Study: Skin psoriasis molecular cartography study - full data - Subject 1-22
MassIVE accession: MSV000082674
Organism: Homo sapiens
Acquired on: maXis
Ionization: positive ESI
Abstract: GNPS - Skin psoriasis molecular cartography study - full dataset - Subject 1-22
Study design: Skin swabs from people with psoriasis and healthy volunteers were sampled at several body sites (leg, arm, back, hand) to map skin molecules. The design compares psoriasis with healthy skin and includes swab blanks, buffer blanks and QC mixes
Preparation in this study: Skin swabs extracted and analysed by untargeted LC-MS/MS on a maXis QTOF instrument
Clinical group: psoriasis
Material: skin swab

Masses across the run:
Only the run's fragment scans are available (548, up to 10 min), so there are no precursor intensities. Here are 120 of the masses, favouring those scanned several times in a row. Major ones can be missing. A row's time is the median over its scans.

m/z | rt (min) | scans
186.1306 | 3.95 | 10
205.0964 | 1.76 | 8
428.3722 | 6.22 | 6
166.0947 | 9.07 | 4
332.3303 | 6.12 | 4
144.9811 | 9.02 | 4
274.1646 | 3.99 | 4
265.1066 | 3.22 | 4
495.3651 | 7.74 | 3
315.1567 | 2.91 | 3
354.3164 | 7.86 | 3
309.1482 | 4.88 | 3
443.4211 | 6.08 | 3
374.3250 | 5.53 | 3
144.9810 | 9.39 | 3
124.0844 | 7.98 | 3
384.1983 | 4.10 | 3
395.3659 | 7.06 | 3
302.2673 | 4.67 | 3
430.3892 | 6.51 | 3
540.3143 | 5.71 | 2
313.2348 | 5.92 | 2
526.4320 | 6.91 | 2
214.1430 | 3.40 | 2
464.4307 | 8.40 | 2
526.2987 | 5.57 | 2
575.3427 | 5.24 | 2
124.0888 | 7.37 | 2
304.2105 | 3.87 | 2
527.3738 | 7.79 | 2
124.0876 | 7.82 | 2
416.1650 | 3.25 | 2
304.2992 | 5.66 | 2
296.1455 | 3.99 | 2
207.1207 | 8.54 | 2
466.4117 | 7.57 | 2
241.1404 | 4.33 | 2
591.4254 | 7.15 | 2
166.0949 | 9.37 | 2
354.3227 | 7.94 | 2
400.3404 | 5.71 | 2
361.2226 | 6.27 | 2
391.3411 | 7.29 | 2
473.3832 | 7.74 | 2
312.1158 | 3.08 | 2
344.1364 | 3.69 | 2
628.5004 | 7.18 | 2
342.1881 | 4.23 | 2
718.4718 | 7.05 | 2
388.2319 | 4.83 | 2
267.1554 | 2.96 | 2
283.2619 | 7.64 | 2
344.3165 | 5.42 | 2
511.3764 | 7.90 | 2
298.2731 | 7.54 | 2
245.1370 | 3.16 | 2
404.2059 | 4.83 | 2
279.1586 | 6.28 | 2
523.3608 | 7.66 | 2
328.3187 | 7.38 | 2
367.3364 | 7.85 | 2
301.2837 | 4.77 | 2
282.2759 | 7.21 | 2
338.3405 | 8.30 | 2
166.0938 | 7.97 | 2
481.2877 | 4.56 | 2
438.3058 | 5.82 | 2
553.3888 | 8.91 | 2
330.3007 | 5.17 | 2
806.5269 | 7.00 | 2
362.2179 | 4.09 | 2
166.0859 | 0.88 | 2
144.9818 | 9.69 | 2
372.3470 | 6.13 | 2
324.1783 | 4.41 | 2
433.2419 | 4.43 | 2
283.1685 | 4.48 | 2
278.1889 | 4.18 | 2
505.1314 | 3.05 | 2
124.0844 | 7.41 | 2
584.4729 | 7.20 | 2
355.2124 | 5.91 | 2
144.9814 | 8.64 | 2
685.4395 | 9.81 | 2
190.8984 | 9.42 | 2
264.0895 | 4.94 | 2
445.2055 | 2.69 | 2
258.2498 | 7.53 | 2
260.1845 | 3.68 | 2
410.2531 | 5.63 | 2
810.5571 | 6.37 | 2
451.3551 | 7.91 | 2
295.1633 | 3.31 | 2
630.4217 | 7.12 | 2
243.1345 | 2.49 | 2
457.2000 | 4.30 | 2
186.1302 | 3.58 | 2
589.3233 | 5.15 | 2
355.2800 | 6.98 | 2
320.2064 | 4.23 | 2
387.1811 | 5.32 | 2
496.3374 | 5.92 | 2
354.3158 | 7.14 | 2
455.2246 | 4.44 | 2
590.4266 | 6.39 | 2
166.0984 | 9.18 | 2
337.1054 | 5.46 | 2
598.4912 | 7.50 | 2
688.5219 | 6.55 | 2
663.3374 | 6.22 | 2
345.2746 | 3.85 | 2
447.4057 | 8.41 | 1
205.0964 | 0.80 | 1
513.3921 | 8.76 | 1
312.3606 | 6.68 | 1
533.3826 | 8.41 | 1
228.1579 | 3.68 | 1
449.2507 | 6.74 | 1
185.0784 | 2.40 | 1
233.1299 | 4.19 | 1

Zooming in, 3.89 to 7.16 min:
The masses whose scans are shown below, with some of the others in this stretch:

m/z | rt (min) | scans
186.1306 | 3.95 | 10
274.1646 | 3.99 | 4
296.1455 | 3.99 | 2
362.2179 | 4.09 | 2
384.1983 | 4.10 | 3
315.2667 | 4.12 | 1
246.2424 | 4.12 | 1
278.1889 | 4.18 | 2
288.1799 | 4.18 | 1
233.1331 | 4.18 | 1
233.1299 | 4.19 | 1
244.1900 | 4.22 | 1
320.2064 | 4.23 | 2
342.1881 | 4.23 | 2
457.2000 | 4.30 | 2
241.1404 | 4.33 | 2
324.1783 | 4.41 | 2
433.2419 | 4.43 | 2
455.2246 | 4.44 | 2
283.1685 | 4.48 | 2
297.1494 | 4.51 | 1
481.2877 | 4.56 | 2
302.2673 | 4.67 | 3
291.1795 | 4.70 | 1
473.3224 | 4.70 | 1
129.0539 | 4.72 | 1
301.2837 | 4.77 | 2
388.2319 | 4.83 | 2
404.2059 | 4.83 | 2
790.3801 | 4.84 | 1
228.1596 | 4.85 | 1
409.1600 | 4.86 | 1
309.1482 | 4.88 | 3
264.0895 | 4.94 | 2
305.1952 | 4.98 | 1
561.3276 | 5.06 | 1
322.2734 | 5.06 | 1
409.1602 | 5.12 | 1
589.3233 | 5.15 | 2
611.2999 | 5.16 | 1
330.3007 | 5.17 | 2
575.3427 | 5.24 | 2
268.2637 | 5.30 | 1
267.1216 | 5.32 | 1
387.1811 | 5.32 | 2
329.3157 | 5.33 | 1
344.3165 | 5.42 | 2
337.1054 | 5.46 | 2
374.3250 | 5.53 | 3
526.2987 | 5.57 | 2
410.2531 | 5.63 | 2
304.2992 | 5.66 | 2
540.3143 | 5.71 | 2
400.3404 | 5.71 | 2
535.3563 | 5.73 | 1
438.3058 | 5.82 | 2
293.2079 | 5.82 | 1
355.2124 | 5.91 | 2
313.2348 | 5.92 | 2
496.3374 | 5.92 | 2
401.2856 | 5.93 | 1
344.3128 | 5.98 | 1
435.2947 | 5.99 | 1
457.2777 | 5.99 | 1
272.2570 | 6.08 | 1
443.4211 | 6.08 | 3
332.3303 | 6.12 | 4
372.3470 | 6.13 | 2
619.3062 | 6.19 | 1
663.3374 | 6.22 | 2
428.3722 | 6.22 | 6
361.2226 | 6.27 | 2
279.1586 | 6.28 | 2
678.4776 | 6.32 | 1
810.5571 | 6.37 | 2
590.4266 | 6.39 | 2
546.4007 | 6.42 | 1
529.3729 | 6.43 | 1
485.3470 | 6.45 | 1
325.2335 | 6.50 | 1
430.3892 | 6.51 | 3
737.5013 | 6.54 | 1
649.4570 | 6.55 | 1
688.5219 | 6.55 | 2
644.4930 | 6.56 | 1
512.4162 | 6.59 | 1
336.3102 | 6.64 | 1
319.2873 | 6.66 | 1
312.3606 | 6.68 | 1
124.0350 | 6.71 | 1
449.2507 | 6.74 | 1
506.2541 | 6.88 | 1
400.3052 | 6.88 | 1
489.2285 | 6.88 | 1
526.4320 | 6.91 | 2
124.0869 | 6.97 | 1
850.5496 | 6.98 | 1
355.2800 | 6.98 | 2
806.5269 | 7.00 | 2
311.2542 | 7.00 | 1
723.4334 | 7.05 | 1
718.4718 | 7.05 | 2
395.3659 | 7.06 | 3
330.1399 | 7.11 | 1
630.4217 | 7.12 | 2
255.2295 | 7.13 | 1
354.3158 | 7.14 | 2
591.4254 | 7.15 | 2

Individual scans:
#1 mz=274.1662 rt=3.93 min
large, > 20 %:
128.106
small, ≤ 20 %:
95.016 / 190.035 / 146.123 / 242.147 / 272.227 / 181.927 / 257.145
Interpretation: Tentative composition C13H24NO5+. A better scan would help confirm this.
Annotated peaks:
  128.106 C7H14NO+ (C6H10O4 lost)

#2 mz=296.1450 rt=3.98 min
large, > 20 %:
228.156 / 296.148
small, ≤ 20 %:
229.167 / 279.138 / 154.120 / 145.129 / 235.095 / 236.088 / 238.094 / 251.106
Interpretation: Ion C13H23NNaO5+, likely [M+Na]+ of C13H23NO5; structure open. Another ion of the same compound would help confirm this.
Annotated peaks:
  296.148 C13H23NNaO5+ (precursor)
  236.088 C10H15NNaO4+ (C3H8O lost)
  235.095 C11H16NaO4+ (C2H7NO lost)
  154.120 C7H17NNaO+ (C6H6O4 lost)

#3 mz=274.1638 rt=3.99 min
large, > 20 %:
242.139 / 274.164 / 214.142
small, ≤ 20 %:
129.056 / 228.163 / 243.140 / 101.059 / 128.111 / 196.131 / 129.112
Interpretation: Appears at about the same time as scan 2, and together they fit one molecule, C13H23NO5, as [M+Na]+ there and [M+H]+ here. Without that clue: Precursor loses CH4O to 242.139, C2H4O2 to 214.142. Formula candidates: C13H24NO5+ 0.19.

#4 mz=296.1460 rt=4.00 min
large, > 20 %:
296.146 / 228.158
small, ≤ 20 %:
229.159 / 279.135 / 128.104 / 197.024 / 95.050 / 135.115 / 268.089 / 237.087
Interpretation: Ion C13H23NNaO5+, likely [M+Na]+ of C13H23NO5; structure open. Another ion of the same compound would help confirm this.

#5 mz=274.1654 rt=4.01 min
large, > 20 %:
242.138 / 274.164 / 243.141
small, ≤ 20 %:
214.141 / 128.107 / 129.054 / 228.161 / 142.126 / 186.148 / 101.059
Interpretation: Appears at about the same time as scan 2, and together they fit one molecule, C13H23NO5, as [M+Na]+ there and [M+H]+ here. From this scan alone: Precursor loses CH4O to 242.138, CH2O2 to 228.161, C6H10O4 to 128.107. Formula candidates: C13H24NO5+ 0.77. The first would be C13H23NO5 as [M+H]+. Under C13H24NO5+: assigned product ions: 242.138 C12H20NO4+, 129.054 C6H9O3+, 128.107 C7H14NO+.

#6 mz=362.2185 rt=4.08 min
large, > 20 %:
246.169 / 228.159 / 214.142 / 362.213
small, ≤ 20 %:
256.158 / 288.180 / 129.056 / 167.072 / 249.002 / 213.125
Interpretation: Unknown.

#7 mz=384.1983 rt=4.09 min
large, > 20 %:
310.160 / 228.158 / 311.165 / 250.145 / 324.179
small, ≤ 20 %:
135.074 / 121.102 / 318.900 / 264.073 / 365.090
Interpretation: Precursor loses C2H4O2 to 324.179. Small ions: 121.102 C9H13+.

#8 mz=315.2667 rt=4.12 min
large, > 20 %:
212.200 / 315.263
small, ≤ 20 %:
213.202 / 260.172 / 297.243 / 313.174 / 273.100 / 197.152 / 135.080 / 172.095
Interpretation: Tentative composition C17H35N2O3+. A better scan would help confirm this.
Annotated peaks:
  315.263 C17H35N2O3+ (precursor)
  212.200 C13H26NO+ (C4H9NO2 lost)
  135.080 C9H11O+

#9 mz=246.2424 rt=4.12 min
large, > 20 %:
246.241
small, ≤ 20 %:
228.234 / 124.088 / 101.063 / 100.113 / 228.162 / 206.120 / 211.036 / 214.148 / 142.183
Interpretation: Tentative composition C14H32NO2+.

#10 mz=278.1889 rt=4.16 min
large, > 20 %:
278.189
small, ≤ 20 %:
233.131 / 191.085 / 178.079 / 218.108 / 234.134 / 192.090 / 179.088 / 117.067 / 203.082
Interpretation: Ion formula C20H24N+; adduct and structure open. A better scan would help confirm this.
Annotated peaks:
  278.189 C20H24N+ (precursor)
  233.131 C18H17+ (C2H7N lost)
  218.108 C17H14+•
  191.085 C15H11+ (C5H13N lost)
  178.079 C14H10+•

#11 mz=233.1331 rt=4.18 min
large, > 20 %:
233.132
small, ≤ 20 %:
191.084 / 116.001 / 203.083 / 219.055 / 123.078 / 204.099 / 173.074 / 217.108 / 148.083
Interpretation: Tentative composition C18H17+. A better scan would help confirm this.

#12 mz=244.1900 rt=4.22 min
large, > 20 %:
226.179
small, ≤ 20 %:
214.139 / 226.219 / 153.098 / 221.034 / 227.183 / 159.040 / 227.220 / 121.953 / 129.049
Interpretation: Tentative composition C13H26NO3+.
Annotated peaks:
  226.179 C13H24NO2+ (H2O lost)

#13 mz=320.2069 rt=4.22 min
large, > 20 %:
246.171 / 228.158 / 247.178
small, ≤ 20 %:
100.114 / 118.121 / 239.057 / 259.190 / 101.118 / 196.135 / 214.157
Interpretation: Formula candidates: C15H30NO6+ 0.52. Under C15H30NO6+: peaks explained: 259.190 C14H27O4+, 246.171 C12H24NO4+, 228.158 C12H22NO3+.

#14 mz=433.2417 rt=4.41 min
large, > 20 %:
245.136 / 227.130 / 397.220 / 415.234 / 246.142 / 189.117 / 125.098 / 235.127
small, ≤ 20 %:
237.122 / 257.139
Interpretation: Tentative composition C21H37O9+.

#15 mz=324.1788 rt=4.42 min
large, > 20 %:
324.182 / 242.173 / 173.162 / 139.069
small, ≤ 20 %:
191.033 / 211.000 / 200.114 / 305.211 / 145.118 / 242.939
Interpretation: Unassigned.

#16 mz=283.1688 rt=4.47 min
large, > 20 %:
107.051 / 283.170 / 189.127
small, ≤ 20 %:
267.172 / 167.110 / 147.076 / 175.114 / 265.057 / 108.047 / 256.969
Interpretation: Ion formula C19H23O2+; adduct and structure open. A better scan would help confirm this.

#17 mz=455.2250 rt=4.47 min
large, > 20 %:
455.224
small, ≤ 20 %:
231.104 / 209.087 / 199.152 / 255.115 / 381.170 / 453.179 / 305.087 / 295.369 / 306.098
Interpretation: Tentative composition C21H36NaO9+. Another ion of the same compound would help confirm this.

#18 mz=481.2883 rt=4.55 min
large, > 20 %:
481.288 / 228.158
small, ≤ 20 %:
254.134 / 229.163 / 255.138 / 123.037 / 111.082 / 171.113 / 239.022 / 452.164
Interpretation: Ion C23H42N2NaO7+, likely [M+Na]+ of C23H42N2O7; structure open.
Annotated peaks:
  481.288 C23H42N2NaO7+ (precursor)
  254.134 C11H21NNaO4+

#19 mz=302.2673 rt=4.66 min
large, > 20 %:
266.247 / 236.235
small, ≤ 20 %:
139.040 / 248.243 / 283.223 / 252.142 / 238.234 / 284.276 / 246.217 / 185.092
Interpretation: Tentative composition C17H36NO3+. A better scan would help confirm this.
Annotated peaks:
  266.247 C17H32NO+ (2 H2O lost)

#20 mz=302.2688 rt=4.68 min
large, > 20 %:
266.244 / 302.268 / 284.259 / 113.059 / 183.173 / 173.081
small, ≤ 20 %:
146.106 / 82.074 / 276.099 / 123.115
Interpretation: Tentative composition C17H36NO3+.

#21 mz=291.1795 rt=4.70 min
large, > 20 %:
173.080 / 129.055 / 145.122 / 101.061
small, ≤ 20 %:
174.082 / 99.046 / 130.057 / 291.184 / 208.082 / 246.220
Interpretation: Tentative composition C14H27O6+. This spectrum alone may not be enough to confirm it.
Annotated peaks:
  173.080 C8H13O4+ (C6H14O2 lost)
  145.122 C8H17O2+ (C6H10O4 lost)
  129.055 C6H9O3+ (C8H18O3 lost)

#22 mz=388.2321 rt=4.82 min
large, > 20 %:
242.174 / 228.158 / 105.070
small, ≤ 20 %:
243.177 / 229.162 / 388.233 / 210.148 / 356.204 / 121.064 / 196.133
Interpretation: Precursor loses C6H10O4 to 242.174. Small ions: 105.070 C8H9+.

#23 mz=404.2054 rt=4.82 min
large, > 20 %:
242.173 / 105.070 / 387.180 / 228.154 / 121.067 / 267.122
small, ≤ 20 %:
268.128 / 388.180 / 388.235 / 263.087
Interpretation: Tentative composition C22H30NO6+.

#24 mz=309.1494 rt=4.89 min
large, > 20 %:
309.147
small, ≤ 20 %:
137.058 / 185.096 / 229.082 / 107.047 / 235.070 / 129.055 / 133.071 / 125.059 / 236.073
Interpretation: Tentative composition C20H21O3+. A better scan would help confirm this.

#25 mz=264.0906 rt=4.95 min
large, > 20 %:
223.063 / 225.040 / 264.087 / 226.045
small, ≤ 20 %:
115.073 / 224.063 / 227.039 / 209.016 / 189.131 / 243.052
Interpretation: Reads as siloxane background ion.

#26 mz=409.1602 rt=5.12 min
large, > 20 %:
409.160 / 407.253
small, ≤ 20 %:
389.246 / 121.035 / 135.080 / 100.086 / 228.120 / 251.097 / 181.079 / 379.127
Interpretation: Tentative composition C22H26NaO6+. A better scan would help confirm this.

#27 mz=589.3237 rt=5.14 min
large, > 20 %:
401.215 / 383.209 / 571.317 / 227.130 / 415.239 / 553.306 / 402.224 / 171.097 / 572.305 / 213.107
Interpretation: Ion formula C29H49O12+; adduct and structure open. A better scan would help confirm this.

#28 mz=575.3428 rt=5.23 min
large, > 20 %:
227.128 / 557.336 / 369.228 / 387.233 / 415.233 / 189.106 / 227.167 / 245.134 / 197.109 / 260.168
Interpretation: Ion formula C29H51O11+; adduct and structure open. A better scan would help confirm this. Some main peaks are unassigned, so the spectrum may be mixed.

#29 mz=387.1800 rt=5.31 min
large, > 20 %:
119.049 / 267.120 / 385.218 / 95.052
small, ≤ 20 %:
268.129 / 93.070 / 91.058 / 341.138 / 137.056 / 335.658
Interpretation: Tentative composition C22H27O6+. A better scan would help confirm this.
Structure candidates for C22H26O6 [M+H]+, most likely first:
  Cc1ccc(C2OCC(C(O)C(O)C3COC(c4ccc(C)cc4)O3)O2)cc1 0.07
  O=C(Cc1ccccc1)c1ccc2c(c1)OCCOCCOCCOCCO2 0.03
  none of these 0.90
Annotated peaks:
  341.138 C20H21O5+ (C2H6O lost)
  268.129 C14H20O5+•
  267.120 C14H19O5+ (C8H8O lost)
  119.049 C8H7O+
  93.070 C7H9+

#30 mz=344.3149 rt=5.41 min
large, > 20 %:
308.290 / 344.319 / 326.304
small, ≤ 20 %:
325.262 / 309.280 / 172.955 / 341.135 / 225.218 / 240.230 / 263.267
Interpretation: Ion formula C20H42NO3+; adduct and structure open.

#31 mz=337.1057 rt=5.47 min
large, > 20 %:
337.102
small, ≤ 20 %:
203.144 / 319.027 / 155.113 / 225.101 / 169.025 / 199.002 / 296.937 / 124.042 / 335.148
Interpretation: Tentative composition C18H18NaO5+. Another ion of the same compound would help confirm this.

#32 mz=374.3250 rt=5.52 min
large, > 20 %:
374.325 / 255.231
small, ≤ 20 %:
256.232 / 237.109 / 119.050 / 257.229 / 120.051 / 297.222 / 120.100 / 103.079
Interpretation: Tentative composition C21H44NO4+. A better scan would help confirm this.
Annotated peaks:
  374.325 C21H44NO4+ (precursor)
  255.231 C16H31O2+ (C5H13NO2 lost)
  119.050 C8H7O+

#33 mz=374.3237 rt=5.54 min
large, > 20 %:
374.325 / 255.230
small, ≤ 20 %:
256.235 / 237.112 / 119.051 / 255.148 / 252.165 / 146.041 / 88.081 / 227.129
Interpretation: Tentative composition C21H44NO4+. A better scan would help confirm this.
Annotated peaks:
  374.325 C21H44NO4+ (precursor)
  255.230 C16H31O2+ (C5H13NO2 lost)

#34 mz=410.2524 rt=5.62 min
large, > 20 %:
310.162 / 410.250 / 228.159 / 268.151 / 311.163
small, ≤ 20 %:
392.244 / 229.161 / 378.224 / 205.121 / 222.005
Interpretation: Precursor loses H2O to 392.244.

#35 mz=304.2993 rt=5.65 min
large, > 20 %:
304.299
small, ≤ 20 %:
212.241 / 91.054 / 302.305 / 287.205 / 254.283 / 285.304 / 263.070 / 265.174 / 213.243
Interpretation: [M]+ of C21H38N: Benzododecinium, CCCCCCCCCCCC[N+](C)(C)Cc1ccccc1, or an isomer much like it.

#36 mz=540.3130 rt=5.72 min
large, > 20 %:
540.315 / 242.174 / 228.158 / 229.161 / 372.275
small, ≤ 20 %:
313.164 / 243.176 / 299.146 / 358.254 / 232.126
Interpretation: Formula candidates: C32H46NO4S+ 0.13.

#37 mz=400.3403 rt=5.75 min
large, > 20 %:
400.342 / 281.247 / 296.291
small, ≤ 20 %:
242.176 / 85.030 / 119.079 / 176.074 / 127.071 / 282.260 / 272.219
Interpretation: Tentative composition C23H46NO4+.
Annotated peaks:
  400.342 C23H46NO4+ (precursor)
  281.247 C18H33O2+ (C5H13NO2 lost)
  242.176 C13H24NO3+ (C10H22O lost)

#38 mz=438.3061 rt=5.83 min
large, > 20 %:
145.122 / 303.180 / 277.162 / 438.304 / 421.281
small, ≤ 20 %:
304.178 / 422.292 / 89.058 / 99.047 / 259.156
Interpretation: Precursor loses NH3 to 421.281.

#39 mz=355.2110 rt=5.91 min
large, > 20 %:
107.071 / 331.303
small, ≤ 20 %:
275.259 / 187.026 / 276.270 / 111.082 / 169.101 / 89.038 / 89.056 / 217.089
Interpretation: Small ions: 169.101 C13H13+, 107.071 C4H11O3+, 89.038 C7H5+.

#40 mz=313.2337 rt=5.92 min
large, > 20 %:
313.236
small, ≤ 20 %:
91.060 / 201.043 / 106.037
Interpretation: Tentative composition C16H34NaO4+. Another ion of the same compound would help confirm this.

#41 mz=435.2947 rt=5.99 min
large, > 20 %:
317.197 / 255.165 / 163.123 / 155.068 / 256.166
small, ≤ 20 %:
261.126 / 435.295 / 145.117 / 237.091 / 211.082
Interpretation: Ion formula C22H43O8+; adduct and structure open. A better scan would help confirm this. Some main peaks are unassigned, so the spectrum may be mixed.

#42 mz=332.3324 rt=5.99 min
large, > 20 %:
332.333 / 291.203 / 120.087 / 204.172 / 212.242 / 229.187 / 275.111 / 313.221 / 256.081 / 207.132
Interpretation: Ion formula C23H42N+; adduct and structure open. A better scan would help confirm this. Some main peaks are unassigned, so the spectrum may be mixed.

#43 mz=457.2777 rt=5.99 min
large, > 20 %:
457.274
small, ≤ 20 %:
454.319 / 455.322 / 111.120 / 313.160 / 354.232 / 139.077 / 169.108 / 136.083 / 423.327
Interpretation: Tentative composition C22H42NaO8+. Another ion of the same compound would help confirm this.

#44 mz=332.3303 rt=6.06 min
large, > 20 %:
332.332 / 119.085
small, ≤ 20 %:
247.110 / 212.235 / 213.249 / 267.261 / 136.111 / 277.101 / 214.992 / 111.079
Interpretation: Tentative composition C23H42N+.

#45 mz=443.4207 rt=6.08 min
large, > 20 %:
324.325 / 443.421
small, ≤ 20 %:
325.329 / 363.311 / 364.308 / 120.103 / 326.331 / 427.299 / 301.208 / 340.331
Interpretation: Tentative composition C26H55N2O3+. Likely class: Fatty Acyls.
Structure candidates for C26H55N2O3 [M]+, most likely first:
  CCCCCCCCCCCCCCCCCC(=O)NCCC[N+](C)(C)CC(O)CO 0.49
  none of these 0.51
Annotated peaks:
  443.421 C26H55N2O3+ (precursor)
  324.325 C21H42NO+ (C5H13NO2 lost)
  120.103 C5H14NO2+

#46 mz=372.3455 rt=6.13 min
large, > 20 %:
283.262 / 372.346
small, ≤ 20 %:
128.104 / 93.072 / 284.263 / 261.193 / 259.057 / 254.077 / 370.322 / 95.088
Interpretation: Tentative composition C22H46NO3+.
Annotated peaks:
  372.346 C22H46NO3+ (precursor)
  283.262 C18H35O2+ (C4H11NO lost)

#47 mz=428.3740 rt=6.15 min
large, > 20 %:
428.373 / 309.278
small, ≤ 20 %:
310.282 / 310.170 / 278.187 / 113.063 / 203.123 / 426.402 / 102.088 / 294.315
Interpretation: Tentative composition C25H50NO4+.
Structure candidates for C25H50NO4 [M]+, most likely first:
  CCCCCCCCC=CCCCCCCCC(=O)OCC[N+](C)(CCO)CCO 0.39
  none of these 0.61
Annotated peaks:
  428.373 C25H50NO4+ (precursor)
  309.278 C20H37O2+ (C5H13NO2 lost)

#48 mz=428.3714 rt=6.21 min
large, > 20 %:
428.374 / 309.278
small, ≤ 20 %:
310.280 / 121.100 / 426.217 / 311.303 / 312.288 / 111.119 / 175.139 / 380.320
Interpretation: Ion formula C25H50NO4+; adduct and structure open. A better scan would help confirm this.
Annotated peaks:
  428.374 C25H50NO4+ (precursor)
  309.278 C20H37O2+ (C5H13NO2 lost)

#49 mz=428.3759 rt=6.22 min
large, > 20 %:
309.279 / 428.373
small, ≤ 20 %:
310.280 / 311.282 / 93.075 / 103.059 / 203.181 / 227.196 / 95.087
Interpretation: Tentatively CCCCCCCCC=CCCCCCCCC(=O)OCC[N+](C)(CCO)CCO or a related isomer (C25H50NO4, [M]+).
Annotated peaks:
  428.373 C25H50NO4+ (precursor)
  309.279 C20H37O2+ (C5H13NO2 lost)

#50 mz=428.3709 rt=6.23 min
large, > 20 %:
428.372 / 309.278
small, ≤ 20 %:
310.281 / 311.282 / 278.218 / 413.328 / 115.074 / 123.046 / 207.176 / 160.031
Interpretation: Tentatively CCCCCCCCC=CCCCCCCCC(=O)OCC[N+](C)(CCO)CCO or a related isomer (C25H50NO4, [M]+).
Annotated peaks:
  428.372 C25H50NO4+ (precursor)
  309.278 C20H37O2+ (C5H13NO2 lost)

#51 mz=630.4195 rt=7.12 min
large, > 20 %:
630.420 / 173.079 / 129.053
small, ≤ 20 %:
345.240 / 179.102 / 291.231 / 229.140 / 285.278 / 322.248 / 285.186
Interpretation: Tentative composition C33H60NO10+.

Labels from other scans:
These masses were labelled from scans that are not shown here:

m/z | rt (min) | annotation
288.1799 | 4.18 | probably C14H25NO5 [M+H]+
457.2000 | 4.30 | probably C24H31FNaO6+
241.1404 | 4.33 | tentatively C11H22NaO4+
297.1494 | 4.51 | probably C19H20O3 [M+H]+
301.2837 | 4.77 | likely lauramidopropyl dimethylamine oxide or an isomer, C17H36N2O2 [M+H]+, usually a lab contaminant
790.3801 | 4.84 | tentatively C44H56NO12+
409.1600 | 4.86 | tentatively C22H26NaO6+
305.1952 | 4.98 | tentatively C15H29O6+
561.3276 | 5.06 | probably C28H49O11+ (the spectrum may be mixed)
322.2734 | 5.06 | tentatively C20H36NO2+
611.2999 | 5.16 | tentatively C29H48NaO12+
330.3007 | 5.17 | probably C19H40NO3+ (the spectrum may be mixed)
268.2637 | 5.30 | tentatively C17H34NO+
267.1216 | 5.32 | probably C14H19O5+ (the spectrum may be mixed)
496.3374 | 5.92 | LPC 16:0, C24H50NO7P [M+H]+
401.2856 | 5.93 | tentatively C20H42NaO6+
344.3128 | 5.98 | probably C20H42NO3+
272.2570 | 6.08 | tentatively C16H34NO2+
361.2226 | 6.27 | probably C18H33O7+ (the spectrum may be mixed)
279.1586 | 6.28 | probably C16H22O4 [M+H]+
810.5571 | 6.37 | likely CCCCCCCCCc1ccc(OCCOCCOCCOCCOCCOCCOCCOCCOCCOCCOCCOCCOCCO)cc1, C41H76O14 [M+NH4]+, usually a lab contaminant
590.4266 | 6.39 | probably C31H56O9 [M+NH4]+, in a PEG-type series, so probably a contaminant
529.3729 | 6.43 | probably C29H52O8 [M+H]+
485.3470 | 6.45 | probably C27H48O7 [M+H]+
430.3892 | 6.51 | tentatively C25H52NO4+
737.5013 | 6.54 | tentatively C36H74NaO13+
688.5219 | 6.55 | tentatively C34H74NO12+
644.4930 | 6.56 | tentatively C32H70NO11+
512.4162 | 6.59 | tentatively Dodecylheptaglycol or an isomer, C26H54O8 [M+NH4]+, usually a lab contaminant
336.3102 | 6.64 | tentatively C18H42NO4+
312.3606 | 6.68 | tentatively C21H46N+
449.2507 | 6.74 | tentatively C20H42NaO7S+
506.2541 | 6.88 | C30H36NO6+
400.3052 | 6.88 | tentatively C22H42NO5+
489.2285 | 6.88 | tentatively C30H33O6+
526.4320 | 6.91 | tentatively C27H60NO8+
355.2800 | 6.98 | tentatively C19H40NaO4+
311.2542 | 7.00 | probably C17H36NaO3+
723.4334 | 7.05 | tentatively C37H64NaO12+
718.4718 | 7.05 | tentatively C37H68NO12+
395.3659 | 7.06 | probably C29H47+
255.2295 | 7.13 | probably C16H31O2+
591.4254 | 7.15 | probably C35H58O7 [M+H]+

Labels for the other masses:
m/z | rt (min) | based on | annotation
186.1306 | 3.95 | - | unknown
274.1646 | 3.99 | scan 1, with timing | probably [M+H]+ of the molecule that gives 296.1455 (C13H23NO5)
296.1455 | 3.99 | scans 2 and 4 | probably C13H23NO5 [M+Na]+
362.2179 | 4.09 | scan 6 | unknown
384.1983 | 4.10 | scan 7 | unknown
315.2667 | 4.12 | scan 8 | tentatively C17H35N2O3+
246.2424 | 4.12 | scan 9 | tentatively C14H32NO2+
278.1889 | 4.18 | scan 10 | probably C20H24N+
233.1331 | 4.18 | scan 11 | tentatively C18H17+
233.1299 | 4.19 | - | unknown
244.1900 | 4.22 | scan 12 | tentatively C13H26NO3+
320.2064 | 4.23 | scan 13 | unknown
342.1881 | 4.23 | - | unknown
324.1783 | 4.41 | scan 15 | unknown
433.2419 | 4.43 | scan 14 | tentatively C21H37O9+
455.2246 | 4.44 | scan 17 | tentatively C21H36NaO9+
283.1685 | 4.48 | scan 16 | probably C19H23O2+
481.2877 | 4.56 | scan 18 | probably C23H42N2O7 [M+Na]+
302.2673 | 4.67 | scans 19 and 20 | tentatively C17H36NO3+
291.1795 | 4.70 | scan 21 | tentatively C14H27O6+
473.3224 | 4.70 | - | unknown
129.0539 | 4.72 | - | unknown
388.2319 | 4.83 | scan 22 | unknown
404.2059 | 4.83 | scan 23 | tentatively C22H30NO6+
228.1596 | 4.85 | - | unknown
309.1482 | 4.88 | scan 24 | tentatively C20H21O3+
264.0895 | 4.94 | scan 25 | probably a siloxane background ion
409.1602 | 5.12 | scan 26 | tentatively C22H26NaO6+
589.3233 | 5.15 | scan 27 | probably C29H49O12+
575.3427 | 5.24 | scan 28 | probably C29H51O11+ (the spectrum may be mixed)
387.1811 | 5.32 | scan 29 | tentatively C22H27O6+
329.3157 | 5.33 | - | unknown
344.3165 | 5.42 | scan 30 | probably C20H42NO3+
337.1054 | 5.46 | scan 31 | tentatively C18H18NaO5+
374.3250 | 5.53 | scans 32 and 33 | tentatively C21H44NO4+
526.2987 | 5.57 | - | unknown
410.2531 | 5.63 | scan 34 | unknown
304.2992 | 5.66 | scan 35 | likely Benzododecinium or an isomer, C21H38N [M]+, usually a lab contaminant
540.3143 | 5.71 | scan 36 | unknown
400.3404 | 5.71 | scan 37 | tentatively C23H46NO4+
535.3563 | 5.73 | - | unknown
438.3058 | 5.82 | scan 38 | unknown
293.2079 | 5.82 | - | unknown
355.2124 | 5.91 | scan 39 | unknown
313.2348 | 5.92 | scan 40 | tentatively C16H34NaO4+
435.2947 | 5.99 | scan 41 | probably C22H43O8+ (the spectrum may be mixed)
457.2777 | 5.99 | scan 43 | tentatively C22H42NaO8+
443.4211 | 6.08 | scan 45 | tentatively C26H55N2O3+
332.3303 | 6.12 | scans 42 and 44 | probably C23H42N+ (the spectrum may be mixed)
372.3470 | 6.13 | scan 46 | tentatively C22H46NO3+
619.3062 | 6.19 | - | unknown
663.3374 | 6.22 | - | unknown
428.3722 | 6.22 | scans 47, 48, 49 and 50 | tentatively CCCCCCCCC=CCCCCCCCC(=O)OCC[N+](C)(CCO)CCO or an isomer, C25H50NO4 [M]+, usually a lab contaminant
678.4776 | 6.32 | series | probably a PEG-type polymer or detergent, one of a series with steps of C2H4O
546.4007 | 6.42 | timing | probably [M+NH4]+ of the molecule that gives 529.3729 (C29H52O8)
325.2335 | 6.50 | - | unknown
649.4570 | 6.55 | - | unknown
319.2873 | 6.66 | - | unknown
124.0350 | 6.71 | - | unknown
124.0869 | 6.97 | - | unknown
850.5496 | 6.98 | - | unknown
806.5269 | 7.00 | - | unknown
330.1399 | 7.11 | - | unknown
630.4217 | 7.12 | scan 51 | tentatively C33H60NO10+
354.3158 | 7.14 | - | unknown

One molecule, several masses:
- At 3.99 min, 2 masses probably come from one molecule, C13H23NO5: 296.1455 [M+Na]+ and 274.1646 [M+H]+.
- At 6.43 min, 2 masses probably come from one molecule, C29H52O8: 529.3729 [M+H]+ and 546.4007 [M+NH4]+.